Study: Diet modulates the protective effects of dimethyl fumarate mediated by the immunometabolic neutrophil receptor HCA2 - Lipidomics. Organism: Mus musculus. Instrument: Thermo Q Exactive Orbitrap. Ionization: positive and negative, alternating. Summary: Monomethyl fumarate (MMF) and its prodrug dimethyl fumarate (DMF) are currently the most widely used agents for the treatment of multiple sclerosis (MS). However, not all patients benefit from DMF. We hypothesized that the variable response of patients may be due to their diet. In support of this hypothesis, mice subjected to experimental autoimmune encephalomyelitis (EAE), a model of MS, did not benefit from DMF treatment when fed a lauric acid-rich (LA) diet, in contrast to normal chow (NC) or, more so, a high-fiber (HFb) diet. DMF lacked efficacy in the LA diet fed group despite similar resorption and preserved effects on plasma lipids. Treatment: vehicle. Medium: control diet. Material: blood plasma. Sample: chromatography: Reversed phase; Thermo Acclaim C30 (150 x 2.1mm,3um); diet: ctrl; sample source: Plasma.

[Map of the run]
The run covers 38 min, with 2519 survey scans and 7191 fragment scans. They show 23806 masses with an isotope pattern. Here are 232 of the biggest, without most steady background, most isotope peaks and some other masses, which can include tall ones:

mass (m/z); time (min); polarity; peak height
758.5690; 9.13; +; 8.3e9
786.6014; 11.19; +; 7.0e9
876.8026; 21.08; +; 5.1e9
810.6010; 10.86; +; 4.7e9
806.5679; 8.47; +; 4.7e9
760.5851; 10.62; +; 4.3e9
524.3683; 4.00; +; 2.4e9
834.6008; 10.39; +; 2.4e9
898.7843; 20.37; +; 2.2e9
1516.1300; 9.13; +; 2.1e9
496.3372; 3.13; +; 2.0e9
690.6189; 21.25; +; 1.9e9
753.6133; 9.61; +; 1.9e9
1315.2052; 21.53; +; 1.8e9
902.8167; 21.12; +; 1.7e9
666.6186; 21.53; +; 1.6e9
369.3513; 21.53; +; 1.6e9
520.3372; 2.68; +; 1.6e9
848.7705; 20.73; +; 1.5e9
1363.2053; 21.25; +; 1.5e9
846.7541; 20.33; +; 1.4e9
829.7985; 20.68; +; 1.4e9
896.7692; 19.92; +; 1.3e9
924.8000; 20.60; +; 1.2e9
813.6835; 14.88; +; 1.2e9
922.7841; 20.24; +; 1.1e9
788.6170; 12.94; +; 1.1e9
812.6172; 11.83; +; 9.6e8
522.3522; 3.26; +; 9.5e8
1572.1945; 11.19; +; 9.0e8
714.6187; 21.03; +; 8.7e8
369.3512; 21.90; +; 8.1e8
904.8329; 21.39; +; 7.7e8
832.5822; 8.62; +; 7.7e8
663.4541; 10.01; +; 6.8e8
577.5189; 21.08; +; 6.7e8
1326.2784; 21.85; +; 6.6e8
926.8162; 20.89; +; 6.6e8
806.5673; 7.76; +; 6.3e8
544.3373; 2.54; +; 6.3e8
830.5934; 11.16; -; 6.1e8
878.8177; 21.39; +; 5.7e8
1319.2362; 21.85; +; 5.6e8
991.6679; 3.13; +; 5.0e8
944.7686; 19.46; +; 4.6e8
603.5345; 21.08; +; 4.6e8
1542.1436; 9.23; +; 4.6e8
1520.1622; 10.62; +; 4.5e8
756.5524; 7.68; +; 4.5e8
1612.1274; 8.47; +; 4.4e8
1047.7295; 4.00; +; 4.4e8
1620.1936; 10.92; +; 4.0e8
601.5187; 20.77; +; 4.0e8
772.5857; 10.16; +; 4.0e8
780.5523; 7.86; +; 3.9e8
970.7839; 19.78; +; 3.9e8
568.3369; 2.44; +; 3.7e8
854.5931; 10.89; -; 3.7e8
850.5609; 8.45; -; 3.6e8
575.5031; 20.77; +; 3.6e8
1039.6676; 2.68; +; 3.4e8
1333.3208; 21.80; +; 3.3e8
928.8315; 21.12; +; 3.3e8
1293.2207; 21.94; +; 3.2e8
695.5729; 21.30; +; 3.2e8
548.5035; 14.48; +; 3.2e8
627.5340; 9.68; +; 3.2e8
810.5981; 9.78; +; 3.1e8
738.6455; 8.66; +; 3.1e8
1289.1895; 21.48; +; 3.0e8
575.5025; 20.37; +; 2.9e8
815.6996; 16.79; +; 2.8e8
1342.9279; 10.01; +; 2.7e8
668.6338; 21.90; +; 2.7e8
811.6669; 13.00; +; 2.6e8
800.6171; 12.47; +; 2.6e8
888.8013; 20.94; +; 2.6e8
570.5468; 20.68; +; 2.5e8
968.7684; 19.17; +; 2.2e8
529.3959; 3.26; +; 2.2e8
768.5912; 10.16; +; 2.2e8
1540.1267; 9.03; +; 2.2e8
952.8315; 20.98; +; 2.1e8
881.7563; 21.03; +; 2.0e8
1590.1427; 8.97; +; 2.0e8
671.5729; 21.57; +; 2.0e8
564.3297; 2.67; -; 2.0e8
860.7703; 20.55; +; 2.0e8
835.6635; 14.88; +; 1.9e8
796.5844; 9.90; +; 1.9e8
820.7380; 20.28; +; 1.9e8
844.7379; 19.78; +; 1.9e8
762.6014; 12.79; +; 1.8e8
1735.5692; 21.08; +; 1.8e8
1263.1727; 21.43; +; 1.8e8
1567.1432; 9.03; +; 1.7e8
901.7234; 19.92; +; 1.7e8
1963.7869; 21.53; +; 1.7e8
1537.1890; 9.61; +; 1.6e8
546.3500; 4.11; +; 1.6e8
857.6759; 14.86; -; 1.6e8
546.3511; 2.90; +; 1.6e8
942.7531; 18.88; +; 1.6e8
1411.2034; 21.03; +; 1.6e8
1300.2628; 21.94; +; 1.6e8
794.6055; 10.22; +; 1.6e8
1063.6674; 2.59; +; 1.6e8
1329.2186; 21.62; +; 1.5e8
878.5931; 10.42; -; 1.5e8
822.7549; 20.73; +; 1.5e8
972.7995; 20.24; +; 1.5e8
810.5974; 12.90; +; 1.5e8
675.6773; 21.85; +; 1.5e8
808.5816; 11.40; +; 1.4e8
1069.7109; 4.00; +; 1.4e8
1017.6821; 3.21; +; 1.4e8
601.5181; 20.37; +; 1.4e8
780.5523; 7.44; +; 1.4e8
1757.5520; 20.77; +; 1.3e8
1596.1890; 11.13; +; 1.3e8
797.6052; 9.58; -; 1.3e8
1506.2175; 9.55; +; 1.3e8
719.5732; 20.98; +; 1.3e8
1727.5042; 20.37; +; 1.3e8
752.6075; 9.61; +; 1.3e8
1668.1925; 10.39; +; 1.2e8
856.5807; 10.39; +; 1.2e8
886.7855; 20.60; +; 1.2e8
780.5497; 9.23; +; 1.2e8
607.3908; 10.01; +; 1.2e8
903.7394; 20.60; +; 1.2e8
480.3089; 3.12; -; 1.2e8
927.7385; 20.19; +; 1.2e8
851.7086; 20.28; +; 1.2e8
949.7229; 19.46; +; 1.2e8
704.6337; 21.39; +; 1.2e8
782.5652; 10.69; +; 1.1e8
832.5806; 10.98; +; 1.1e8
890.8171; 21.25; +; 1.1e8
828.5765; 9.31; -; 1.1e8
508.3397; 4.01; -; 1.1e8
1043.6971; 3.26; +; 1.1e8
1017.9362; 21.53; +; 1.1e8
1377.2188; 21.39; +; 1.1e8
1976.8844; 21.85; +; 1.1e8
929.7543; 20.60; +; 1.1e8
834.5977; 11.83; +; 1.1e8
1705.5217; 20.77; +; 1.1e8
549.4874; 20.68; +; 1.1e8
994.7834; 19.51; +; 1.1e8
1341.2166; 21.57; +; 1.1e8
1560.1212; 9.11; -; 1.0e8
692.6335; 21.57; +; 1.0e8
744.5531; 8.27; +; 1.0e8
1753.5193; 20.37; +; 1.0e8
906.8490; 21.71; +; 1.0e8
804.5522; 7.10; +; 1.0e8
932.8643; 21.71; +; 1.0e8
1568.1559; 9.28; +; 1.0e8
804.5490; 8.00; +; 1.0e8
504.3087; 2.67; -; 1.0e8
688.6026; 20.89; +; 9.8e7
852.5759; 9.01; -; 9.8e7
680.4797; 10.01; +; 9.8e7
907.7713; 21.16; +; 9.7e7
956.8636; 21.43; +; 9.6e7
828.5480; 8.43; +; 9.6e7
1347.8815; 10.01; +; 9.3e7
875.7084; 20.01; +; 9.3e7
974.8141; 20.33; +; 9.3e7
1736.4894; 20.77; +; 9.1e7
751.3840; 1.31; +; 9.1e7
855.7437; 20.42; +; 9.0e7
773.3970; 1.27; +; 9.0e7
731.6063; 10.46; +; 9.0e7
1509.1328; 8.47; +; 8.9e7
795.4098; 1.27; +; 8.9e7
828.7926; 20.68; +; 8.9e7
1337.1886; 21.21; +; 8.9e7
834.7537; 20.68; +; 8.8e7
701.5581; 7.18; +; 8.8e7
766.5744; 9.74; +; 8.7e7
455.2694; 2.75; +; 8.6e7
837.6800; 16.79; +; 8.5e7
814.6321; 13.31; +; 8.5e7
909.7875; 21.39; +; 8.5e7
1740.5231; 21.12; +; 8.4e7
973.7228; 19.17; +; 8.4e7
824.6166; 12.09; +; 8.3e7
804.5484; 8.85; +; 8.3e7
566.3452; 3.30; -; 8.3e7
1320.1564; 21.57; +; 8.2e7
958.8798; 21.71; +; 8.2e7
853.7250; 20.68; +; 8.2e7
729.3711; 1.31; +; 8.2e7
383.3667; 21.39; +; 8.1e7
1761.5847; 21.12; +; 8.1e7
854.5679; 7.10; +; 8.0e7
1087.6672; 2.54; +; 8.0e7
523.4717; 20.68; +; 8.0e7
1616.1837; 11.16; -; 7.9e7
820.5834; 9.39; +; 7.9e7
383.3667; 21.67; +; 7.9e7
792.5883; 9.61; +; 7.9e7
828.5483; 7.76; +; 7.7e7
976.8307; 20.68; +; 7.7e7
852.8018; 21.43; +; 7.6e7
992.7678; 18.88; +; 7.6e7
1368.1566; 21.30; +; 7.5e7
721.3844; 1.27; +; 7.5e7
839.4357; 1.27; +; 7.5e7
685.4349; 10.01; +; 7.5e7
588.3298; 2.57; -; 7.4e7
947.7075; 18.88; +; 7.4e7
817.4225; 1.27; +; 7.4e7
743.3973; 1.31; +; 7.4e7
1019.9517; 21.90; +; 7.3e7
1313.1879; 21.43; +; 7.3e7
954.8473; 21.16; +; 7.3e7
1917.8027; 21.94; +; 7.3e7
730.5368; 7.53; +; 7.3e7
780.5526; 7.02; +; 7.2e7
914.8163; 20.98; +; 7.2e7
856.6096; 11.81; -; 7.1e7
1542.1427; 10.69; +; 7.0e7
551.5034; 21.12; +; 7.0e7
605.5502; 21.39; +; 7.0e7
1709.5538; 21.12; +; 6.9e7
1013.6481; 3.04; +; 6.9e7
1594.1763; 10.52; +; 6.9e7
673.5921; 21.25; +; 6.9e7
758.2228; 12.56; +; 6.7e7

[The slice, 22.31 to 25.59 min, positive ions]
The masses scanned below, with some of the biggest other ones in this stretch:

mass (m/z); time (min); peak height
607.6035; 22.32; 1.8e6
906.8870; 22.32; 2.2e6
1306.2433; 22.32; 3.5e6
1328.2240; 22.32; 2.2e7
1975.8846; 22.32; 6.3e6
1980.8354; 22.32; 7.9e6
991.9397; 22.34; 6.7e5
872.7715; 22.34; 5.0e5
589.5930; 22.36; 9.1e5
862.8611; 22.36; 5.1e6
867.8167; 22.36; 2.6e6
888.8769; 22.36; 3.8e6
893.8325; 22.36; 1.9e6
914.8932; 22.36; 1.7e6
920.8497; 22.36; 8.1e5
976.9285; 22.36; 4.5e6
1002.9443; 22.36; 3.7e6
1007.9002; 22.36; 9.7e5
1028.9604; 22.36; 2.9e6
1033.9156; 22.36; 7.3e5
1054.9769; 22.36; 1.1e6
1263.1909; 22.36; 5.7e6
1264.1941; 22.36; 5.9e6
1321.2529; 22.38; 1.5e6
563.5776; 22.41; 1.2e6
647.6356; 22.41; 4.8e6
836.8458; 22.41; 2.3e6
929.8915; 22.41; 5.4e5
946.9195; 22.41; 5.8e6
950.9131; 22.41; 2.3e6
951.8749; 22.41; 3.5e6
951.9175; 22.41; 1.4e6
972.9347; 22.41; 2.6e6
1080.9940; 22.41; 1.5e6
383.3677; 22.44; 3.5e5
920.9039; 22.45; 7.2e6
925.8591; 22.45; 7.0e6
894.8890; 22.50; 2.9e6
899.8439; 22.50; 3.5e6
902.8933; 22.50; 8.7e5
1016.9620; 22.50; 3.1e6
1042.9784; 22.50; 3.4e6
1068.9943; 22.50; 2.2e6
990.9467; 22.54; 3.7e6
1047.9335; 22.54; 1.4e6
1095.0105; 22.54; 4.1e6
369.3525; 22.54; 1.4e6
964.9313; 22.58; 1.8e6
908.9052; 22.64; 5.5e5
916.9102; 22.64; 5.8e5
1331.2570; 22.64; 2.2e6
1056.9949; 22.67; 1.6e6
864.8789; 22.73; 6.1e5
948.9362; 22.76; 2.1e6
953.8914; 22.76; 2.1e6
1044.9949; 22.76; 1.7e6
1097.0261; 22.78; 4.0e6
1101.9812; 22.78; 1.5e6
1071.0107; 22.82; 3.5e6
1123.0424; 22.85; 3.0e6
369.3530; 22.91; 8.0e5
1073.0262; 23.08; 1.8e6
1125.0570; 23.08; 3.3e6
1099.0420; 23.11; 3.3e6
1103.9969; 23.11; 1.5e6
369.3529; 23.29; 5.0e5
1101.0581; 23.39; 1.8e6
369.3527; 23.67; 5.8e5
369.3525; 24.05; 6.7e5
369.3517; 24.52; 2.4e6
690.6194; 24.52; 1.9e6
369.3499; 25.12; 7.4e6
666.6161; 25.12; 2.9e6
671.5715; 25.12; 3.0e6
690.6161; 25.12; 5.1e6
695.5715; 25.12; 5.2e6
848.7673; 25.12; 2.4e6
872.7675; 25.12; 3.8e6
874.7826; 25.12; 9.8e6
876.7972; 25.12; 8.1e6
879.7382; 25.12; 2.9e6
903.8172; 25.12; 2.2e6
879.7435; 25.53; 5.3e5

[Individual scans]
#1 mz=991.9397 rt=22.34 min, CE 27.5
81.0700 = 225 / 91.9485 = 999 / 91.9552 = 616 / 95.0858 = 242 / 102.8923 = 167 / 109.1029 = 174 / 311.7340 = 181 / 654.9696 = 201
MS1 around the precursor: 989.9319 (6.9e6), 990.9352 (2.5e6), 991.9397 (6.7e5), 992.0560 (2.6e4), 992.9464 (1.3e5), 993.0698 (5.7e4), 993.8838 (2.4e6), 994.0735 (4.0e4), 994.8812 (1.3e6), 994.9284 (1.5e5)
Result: Tentative composition C62H123N2O6+. This ion alone may not settle the call. Some main peaks are unassigned, so the spectrum may be mixed.

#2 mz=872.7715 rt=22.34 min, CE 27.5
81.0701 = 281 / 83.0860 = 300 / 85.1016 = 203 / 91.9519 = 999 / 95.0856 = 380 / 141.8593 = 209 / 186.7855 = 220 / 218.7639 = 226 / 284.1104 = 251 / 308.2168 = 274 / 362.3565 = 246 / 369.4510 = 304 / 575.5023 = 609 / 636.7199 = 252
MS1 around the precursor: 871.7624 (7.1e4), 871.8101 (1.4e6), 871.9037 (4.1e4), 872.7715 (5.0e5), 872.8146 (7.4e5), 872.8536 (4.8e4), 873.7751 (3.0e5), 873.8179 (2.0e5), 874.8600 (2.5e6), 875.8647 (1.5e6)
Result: Tentative composition C55H102NO6+. The spectrum may be mixed.

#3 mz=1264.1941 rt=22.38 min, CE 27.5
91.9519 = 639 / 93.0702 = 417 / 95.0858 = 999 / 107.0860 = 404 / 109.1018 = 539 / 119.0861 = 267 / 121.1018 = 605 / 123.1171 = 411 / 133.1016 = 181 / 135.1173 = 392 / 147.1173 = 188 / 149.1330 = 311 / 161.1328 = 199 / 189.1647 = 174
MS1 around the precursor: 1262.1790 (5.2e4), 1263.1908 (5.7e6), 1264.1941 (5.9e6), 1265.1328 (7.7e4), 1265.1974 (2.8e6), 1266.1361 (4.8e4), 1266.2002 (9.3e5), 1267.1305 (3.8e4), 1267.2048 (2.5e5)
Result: By mass alone: 161.1328 C12H17+, 149.1330 C11H17+, 147.1173 C11H15+, 135.1173 C10H15+, 133.1016 C10H13+, 123.1171 C9H15+, 121.1018 C9H13+, 119.0861 C9H11+, 109.1018 C8H13+, 107.0860 C8H11+, 95.0858 C7H11+, 93.0702 C7H9+.

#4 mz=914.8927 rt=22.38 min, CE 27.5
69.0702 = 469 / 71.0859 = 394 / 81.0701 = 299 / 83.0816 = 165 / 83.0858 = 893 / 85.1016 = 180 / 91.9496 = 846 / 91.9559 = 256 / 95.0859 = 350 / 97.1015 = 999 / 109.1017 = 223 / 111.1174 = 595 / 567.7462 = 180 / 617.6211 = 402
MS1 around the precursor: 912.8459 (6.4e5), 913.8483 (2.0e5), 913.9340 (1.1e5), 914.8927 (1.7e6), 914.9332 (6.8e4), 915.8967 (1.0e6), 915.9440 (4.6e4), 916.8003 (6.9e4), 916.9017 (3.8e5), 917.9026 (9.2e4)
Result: By mass alone: 111.1174 C8H15+, 109.1017 C8H13+, 97.1015 C7H13+, 95.0859 C7H11+, 85.1016 C6H13+, 83.0858 C6H11+, 81.0701 C6H9+, 71.0859 C5H11+, 69.0702 C5H9+.

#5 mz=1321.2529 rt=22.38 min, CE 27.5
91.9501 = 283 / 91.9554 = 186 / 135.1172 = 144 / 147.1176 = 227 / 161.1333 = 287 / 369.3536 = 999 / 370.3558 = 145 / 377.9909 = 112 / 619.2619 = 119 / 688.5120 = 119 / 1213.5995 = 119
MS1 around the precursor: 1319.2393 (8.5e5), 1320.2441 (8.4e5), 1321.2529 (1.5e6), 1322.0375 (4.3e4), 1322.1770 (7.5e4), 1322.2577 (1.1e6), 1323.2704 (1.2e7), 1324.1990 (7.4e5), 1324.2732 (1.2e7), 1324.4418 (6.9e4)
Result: By mass alone: 161.1333 C12H17+, 147.1176 C11H15+, 135.1172 C10H15+.

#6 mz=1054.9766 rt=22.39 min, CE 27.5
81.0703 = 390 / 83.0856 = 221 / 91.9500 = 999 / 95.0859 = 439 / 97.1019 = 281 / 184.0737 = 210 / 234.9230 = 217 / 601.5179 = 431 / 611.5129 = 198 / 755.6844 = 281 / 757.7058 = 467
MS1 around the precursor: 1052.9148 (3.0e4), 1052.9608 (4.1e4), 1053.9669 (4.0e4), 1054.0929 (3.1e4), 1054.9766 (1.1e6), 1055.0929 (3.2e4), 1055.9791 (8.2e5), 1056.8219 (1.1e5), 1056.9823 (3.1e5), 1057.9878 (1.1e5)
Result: Ion formula C68H128NO6+; adduct and structure open. Class: Glycerolipids.
Peak formulas, by exact mass:
  81.0703: C6H9+
  83.0856: C6H11+
  95.0859: C7H11+
  97.1019: C7H13+
  601.5179: C39H69O4+
  755.6844: C49H89NO4+•
  757.7058: C50H93O4+

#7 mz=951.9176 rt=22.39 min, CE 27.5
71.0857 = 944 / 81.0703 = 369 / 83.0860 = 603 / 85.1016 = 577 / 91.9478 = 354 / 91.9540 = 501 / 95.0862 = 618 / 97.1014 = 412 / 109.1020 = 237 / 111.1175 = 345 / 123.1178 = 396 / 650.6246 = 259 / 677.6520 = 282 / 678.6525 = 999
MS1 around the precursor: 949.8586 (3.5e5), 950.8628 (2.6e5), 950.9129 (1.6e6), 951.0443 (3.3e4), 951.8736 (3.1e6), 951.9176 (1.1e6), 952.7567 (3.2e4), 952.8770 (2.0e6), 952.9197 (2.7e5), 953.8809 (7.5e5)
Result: Tentative composition C60H120NO6+. The spectrum may be mixed.

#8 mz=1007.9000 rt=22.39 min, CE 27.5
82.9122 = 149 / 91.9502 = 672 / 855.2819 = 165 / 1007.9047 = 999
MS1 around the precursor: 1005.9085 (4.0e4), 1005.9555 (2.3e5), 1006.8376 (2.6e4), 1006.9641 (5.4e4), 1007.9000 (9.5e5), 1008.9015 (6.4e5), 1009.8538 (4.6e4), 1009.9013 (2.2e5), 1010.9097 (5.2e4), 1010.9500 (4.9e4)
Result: Ion formula C64H120NaO6+; adduct and structure open. This ion alone may not settle the call.

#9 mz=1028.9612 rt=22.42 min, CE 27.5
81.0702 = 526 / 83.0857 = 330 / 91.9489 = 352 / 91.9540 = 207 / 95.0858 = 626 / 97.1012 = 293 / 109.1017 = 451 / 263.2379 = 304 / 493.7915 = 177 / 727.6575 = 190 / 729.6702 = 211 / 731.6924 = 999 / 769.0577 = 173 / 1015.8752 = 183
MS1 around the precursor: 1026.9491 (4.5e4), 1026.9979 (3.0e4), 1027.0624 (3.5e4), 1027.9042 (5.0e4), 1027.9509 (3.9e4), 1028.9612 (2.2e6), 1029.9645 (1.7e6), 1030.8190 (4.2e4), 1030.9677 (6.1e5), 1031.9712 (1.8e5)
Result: Tentative composition C66H126NO6+.
Peak formulas, by exact mass:
  81.0702: C6H9+
  83.0857: C6H11+
  95.0858: C7H11+
  97.1012: C7H13+
  109.1017: C8H13+
  263.2379: C18H31O+
  727.6575: C48H87O4+
  729.6702: C47H87NO4+•
  731.6924: C48H91O4+

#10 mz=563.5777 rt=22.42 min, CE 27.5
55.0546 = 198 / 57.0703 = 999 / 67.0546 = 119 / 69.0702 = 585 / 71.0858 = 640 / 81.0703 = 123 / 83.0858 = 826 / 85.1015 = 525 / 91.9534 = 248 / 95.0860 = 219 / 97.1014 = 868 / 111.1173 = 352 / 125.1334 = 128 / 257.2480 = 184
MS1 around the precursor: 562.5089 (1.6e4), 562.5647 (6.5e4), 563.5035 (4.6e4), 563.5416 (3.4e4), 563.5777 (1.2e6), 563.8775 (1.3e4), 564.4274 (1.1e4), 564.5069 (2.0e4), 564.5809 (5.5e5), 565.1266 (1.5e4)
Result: Formula candidates: C38H75O2+, score 0.52. The first would be C38H74O2 as [M+H]+. If C38H75O2+: assigned product ions: 257.2480 C16H33O2+, 125.1334 C9H17+, 111.1173 C8H15+, 97.1014 C7H13+, 95.0860 C7H11+, 85.1015 C6H13+, 83.0858 C6H11+, 81.0703 C6H9+, 71.0858 C5H11+, 69.0702 C5H9+, 67.0546 C5H7+, 57.0703 C4H9+, 55.0546 C4H7+.

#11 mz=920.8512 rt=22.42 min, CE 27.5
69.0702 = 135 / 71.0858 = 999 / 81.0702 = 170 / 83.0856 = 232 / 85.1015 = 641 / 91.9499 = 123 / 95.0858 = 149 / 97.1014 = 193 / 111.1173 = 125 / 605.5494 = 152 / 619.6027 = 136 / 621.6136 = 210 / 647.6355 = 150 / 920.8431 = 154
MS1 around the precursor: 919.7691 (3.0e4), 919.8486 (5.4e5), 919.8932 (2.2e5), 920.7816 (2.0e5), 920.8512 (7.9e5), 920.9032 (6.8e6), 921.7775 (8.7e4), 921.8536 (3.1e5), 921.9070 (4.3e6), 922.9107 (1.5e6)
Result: By mass alone: 111.1173 C8H15+, 97.1014 C7H13+, 95.0858 C7H11+, 85.1015 C6H13+, 83.0856 C6H11+, 81.0702 C6H9+, 71.0858 C5H11+, 69.0702 C5H9+. The spectrum may be mixed.

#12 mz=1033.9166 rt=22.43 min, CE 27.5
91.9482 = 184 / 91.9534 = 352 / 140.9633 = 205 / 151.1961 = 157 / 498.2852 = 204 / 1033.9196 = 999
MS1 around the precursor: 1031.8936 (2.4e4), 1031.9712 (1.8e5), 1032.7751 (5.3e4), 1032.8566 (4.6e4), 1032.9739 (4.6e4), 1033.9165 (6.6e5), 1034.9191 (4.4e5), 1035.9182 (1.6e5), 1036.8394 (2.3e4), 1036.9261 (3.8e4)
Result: Tentative composition C66H122NaO6+. This ion alone may not settle the call.

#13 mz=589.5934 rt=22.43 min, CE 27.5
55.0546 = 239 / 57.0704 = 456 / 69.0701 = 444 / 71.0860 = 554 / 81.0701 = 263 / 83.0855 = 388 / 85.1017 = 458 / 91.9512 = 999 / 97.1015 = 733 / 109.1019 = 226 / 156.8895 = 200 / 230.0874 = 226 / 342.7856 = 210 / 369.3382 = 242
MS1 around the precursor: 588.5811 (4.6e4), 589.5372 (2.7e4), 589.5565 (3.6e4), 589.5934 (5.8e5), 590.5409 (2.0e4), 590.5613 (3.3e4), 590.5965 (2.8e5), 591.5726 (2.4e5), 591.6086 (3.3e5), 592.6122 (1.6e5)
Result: By mass alone: 109.1019 C8H13+, 97.1015 C7H13+, 85.1017 C6H13+, 83.0855 C6H11+, 81.0701 C6H9+, 71.0860 C5H11+, 69.0701 C5H9+, 57.0704 C4H9+, 55.0546 C4H7+.

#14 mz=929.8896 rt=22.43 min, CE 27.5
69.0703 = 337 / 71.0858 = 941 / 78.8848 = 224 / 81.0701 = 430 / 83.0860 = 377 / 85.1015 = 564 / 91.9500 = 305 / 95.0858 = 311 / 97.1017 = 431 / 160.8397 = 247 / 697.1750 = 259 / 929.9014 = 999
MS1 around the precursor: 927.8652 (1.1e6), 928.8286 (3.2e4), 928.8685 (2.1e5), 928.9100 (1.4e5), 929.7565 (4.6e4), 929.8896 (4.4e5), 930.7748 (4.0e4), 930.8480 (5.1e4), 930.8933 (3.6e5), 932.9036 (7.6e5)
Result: By mass alone: 97.1017 C7H13+, 95.0858 C7H11+, 85.1015 C6H13+, 83.0860 C6H11+, 81.0701 C6H9+, 71.0858 C5H11+, 69.0703 C5H9+.

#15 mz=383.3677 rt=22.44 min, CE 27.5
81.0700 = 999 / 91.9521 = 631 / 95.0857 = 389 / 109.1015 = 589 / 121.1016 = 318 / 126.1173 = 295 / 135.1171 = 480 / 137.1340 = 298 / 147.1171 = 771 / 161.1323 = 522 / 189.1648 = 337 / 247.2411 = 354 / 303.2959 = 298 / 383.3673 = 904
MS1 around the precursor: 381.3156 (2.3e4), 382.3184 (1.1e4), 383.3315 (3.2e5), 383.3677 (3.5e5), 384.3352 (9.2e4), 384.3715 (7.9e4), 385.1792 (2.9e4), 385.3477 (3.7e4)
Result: Ion formula C28H47+; adduct and structure open. Class: Steroids and steroid derivatives. A better scan would help confirm this.
Peak formulas, by exact mass:
  81.0700: C6H9+
  95.0857: C7H11+
  109.1015: C8H13+
  121.1016: C9H13+
  135.1171: C10H15+
  137.1340: C10H17+
  147.1171: C11H15+
  161.1323: C12H17+
  189.1648: C14H21+
  247.2411: C18H31+
  383.3673: C28H47+ (precursor)
Chance of each structure:
  Campesterol, CC(C)C(C)CCC(C)C1CCC2C3CC=C4CC(O)CCC4(C)C3CCC12C as [M+H-H2O]+ 10%
  6alpha-hydroxycampestanol, CC(C)C(C)CCC(C)C1CCC2C3CC(O)C4CC(O)CCC4(C)C3CCC12C as [M+H-2H2O]+ 5%
  none of these 85%

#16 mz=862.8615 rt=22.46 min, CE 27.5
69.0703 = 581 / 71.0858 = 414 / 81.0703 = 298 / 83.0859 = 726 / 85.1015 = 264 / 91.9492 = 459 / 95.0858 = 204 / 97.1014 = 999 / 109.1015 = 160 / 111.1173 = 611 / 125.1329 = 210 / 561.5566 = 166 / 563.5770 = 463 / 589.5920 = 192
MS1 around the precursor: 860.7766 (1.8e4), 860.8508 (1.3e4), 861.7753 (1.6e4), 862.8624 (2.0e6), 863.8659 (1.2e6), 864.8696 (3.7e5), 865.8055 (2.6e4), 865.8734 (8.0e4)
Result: By mass alone: 125.1329 C9H17+, 111.1173 C8H15+, 109.1015 C8H13+, 97.1014 C7H13+, 95.0858 C7H11+, 85.1015 C6H13+, 83.0859 C6H11+, 81.0703 C6H9+, 71.0858 C5H11+, 69.0703 C5H9+.

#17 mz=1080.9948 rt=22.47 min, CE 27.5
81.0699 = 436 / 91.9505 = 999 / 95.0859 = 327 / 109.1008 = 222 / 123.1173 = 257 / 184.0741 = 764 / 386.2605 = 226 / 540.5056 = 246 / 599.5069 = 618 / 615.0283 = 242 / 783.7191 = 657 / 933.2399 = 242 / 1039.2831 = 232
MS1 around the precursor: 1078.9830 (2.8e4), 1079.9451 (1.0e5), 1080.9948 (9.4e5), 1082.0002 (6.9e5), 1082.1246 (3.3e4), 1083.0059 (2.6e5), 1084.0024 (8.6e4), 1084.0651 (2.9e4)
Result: By mass alone: 123.1173 C9H15+, 95.0859 C7H11+, 81.0699 C6H9+.

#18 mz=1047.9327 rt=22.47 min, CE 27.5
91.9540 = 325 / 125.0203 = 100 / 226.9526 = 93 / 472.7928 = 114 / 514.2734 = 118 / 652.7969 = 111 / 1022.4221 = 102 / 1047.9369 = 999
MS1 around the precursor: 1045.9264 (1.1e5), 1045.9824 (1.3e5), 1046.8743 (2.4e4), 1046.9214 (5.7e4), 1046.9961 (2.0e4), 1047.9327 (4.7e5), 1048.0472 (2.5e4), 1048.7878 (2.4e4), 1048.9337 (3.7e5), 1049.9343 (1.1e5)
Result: Ion formula C67H124NaO6+; adduct and structure open. This ion alone may not settle the call.

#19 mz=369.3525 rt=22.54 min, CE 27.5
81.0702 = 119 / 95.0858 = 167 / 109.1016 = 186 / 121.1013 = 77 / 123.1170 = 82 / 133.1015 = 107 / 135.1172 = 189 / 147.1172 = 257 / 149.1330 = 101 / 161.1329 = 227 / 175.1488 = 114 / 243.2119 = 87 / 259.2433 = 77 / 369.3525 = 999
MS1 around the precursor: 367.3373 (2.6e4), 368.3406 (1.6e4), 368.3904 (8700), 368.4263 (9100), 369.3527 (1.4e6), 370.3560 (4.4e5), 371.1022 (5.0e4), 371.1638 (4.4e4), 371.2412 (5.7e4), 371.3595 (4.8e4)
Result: Ion formula C27H45+; adduct and structure open.
Peak formulas, by exact mass:
  81.0702: C6H9+
  95.0858: C7H11+
  109.1016: C8H13+
  121.1013: C9H13+
  123.1170: C9H15+
  133.1015: C10H13+
  135.1172: C10H15+
  147.1172: C11H15+
  149.1330: C11H17+
  161.1329: C12H17+
  175.1488: C13H19+
  243.2119: C18H27+
  259.2433: C19H31+
  369.3525: C27H45+ (precursor)

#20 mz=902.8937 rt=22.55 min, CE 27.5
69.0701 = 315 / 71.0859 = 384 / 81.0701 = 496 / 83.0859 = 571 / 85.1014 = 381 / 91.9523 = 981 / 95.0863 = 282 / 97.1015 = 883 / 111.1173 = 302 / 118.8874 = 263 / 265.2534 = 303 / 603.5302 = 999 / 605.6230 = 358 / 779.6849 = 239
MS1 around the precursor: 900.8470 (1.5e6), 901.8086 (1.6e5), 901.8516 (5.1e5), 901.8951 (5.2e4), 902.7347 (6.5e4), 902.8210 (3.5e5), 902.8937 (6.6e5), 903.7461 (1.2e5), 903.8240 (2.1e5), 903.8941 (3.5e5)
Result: By mass alone: 111.1173 C8H15+, 97.1015 C7H13+, 95.0863 C7H11+, 85.1014 C6H13+, 83.0859 C6H11+, 81.0701 C6H9+, 71.0859 C5H11+, 69.0701 C5H9+.

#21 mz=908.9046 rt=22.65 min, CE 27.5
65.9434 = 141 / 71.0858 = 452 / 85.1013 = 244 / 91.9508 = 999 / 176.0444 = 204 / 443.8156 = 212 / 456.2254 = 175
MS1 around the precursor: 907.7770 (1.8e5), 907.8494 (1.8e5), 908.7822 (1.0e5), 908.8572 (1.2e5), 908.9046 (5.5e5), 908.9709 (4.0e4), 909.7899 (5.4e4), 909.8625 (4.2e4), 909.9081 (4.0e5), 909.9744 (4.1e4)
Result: By mass alone: 85.1013 C6H13+, 71.0858 C5H11+.

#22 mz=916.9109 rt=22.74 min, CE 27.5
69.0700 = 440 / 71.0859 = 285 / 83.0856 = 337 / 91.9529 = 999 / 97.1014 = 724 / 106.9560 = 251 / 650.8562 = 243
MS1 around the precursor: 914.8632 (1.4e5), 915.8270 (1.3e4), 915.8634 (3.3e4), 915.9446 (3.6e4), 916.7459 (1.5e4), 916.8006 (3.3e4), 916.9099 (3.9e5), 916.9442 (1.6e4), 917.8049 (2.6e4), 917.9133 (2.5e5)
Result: By mass alone: 97.1014 C7H13+, 83.0856 C6H11+, 71.0859 C5H11+, 69.0700 C5H9+.

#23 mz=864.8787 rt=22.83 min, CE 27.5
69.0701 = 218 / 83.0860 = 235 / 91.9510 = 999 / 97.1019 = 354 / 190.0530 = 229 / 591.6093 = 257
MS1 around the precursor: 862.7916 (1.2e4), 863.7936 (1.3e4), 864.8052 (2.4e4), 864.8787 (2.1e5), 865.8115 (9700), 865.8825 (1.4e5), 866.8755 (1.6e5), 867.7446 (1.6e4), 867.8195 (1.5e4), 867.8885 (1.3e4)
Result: By mass alone: 97.1019 C7H13+, 83.0860 C6H11+, 69.0701 C5H9+.

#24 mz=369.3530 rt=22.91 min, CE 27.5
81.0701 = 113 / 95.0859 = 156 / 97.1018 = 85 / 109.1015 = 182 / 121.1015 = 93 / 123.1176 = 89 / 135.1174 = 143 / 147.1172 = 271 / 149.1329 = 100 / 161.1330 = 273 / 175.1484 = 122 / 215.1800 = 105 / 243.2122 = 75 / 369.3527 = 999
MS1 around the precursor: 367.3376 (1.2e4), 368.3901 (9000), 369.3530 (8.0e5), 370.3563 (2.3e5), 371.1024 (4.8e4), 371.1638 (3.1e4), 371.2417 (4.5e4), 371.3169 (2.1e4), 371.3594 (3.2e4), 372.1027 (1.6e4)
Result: Ion formula C27H45+; adduct and structure open. Class: Steroids and steroid derivatives.
Peak formulas, by exact mass:
  81.0701: C6H9+
  95.0859: C7H11+
  97.1018: C7H13+
  109.1015: C8H13+
  121.1015: C9H13+
  123.1176: C9H15+
  135.1174: C10H15+
  147.1172: C11H15+
  149.1329: C11H17+
  161.1330: C12H17+
  175.1484: C13H19+
  215.1800: C16H23+
  243.2122: C18H27+
  369.3527: C27H45+ (precursor)

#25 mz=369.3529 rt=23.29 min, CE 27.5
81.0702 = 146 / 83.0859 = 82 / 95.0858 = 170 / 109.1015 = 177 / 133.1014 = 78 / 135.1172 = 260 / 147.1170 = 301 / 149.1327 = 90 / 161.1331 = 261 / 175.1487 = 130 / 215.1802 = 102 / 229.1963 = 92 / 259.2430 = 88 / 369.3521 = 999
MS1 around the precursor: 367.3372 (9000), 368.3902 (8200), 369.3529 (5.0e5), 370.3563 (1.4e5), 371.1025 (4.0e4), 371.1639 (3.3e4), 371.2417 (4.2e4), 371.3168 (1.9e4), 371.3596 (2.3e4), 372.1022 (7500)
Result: Ion formula C27H45+; adduct and structure open. Class: Steroids and steroid derivatives.
Peak formulas, by exact mass:
  81.0702: C6H9+
  83.0859: C6H11+
  95.0858: C7H11+
  109.1015: C8H13+
  133.1014: C10H13+
  135.1172: C10H15+
  147.1170: C11H15+
  149.1327: C11H17+
  161.1331: C12H17+
  175.1487: C13H19+
  215.1802: C16H23+
  229.1963: C17H25+
  259.2430: C19H31+
  369.3521: C27H45+ (precursor)

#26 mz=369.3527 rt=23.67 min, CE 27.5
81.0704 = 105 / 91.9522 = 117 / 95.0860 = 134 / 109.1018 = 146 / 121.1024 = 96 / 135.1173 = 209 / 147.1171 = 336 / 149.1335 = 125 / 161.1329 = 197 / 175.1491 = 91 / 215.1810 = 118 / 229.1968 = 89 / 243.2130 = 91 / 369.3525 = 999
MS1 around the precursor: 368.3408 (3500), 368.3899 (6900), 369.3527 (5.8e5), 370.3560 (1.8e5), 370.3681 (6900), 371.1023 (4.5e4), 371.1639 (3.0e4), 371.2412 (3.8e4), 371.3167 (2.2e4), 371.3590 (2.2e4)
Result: Ion formula C27H45+; adduct and structure open. Class: Steroids and steroid derivatives.
Peak formulas, by exact mass:
  81.0704: C6H9+
  95.0860: C7H11+
  109.1018: C8H13+
  121.1024: C9H13+
  135.1173: C10H15+
  147.1171: C11H15+
  149.1335: C11H17+
  161.1329: C12H17+
  175.1491: C13H19+
  215.1810: C16H23+
  229.1968: C17H25+
  243.2130: C18H27+
  369.3525: C27H45+ (precursor)

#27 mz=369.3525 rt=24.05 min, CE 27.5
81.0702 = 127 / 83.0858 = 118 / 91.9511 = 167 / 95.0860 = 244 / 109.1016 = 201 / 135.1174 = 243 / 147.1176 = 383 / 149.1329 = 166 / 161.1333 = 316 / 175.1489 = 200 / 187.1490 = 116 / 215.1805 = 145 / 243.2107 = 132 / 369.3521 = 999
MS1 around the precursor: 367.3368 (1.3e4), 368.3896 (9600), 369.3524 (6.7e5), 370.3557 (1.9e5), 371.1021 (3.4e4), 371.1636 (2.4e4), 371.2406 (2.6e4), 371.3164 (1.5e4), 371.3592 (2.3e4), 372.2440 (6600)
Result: Ion formula C27H45+; adduct and structure open. Class: Steroids and steroid derivatives.
Peak formulas, by exact mass:
  81.0702: C6H9+
  83.0858: C6H11+
  95.0860: C7H11+
  109.1016: C8H13+
  135.1174: C10H15+
  147.1176: C11H15+
  149.1329: C11H17+
  161.1333: C12H17+
  175.1489: C13H19+
  187.1490: C14H19+
  215.1805: C16H23+
  243.2107: C18H27+
  369.3521: C27H45+ (precursor)

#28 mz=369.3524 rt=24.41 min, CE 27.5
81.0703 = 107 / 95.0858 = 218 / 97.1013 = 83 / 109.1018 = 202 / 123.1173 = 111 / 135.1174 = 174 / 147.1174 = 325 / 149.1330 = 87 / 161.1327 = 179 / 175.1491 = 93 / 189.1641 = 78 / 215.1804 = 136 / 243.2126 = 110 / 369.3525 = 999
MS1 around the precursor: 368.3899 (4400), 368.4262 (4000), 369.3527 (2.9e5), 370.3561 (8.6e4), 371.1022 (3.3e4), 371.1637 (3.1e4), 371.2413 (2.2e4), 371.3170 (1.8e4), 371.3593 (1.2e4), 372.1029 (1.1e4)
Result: Ion formula C27H45+; adduct and structure open. Class: Steroids and steroid derivatives.
Peak formulas, by exact mass:
  81.0703: C6H9+
  95.0858: C7H11+
  97.1013: C7H13+
  109.1018: C8H13+
  123.1173: C9H15+
  135.1174: C10H15+
  147.1174: C11H15+
  149.1330: C11H17+
  161.1327: C12H17+
  175.1491: C13H19+
  189.1641: C14H21+
  215.1804: C16H23+
  243.2126: C18H27+
  369.3525: C27H45+ (precursor)

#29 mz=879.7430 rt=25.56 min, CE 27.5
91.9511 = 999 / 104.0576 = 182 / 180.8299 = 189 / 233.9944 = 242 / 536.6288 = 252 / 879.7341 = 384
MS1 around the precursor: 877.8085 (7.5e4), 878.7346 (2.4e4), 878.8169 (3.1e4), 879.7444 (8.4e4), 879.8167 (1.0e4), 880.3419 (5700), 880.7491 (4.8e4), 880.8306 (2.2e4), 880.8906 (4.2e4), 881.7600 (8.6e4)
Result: Tentative composition C55H100NaO6+. This ion alone may not settle the call. Some main peaks are unassigned, so the spectrum may be mixed.

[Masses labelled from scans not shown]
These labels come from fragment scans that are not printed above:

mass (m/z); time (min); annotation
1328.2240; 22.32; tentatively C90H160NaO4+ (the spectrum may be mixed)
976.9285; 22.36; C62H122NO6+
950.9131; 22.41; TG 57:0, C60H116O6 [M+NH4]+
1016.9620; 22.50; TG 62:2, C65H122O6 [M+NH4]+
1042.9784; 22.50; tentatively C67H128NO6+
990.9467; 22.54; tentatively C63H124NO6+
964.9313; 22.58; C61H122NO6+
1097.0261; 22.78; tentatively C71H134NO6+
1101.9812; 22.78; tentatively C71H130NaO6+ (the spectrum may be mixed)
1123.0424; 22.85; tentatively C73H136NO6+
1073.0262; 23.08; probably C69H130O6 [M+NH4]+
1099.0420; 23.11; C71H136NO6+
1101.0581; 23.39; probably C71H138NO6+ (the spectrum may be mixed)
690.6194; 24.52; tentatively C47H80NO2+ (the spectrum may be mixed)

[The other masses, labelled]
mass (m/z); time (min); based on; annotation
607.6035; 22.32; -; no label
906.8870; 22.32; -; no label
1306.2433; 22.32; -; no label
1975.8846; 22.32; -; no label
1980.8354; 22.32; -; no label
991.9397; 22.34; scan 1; tentatively C62H123N2O6+ (the spectrum may be mixed)
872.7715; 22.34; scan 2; tentatively C55H102NO6+ (the spectrum may be mixed)
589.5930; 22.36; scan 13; no label
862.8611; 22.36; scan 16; no label
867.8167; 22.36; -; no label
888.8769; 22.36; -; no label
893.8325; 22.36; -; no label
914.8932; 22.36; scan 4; no label
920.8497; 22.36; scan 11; no label
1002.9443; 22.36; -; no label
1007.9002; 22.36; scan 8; probably C64H120NaO6+
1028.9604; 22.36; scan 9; tentatively C66H126NO6+
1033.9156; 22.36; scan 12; tentatively C66H122NaO6+
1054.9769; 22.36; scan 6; C68H128NO6+
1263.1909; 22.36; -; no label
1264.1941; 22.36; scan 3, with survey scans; probably an isotope peak of 1263.1909
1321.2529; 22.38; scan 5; no label
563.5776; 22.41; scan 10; no label
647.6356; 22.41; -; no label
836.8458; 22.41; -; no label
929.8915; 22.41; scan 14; no label
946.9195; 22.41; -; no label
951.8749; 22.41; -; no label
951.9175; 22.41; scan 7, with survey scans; probably an isotope peak of 950.9131
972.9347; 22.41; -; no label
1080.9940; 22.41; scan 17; no label
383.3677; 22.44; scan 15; probably C28H47+
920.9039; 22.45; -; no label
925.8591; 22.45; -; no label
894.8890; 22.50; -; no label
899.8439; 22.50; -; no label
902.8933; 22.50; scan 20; no label
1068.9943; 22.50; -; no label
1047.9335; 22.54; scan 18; probably C67H124NaO6+
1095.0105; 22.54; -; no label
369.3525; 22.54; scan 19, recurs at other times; C27H45+ (perhaps background, or a peak's tail)
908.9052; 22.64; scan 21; no label
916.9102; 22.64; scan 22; no label
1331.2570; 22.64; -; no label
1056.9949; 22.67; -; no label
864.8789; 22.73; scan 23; no label
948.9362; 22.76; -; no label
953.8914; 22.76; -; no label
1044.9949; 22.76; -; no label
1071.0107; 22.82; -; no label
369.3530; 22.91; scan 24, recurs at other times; C27H45+ (perhaps background, or a peak's tail)
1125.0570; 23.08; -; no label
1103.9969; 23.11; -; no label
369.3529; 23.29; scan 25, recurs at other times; C27H45+ (perhaps background, or a peak's tail)
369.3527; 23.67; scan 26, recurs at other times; C27H45+ (perhaps background, or a peak's tail)
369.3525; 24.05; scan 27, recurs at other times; C27H45+ (perhaps background, or a peak's tail)
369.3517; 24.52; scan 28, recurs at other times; C27H45+ (perhaps background, or a peak's tail)
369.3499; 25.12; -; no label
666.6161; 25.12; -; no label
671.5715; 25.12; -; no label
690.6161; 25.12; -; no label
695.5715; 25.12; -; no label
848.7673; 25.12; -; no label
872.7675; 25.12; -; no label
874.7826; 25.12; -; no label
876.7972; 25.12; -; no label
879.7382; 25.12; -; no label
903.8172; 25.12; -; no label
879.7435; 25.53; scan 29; tentatively C55H100NaO6+ (the spectrum may be mixed)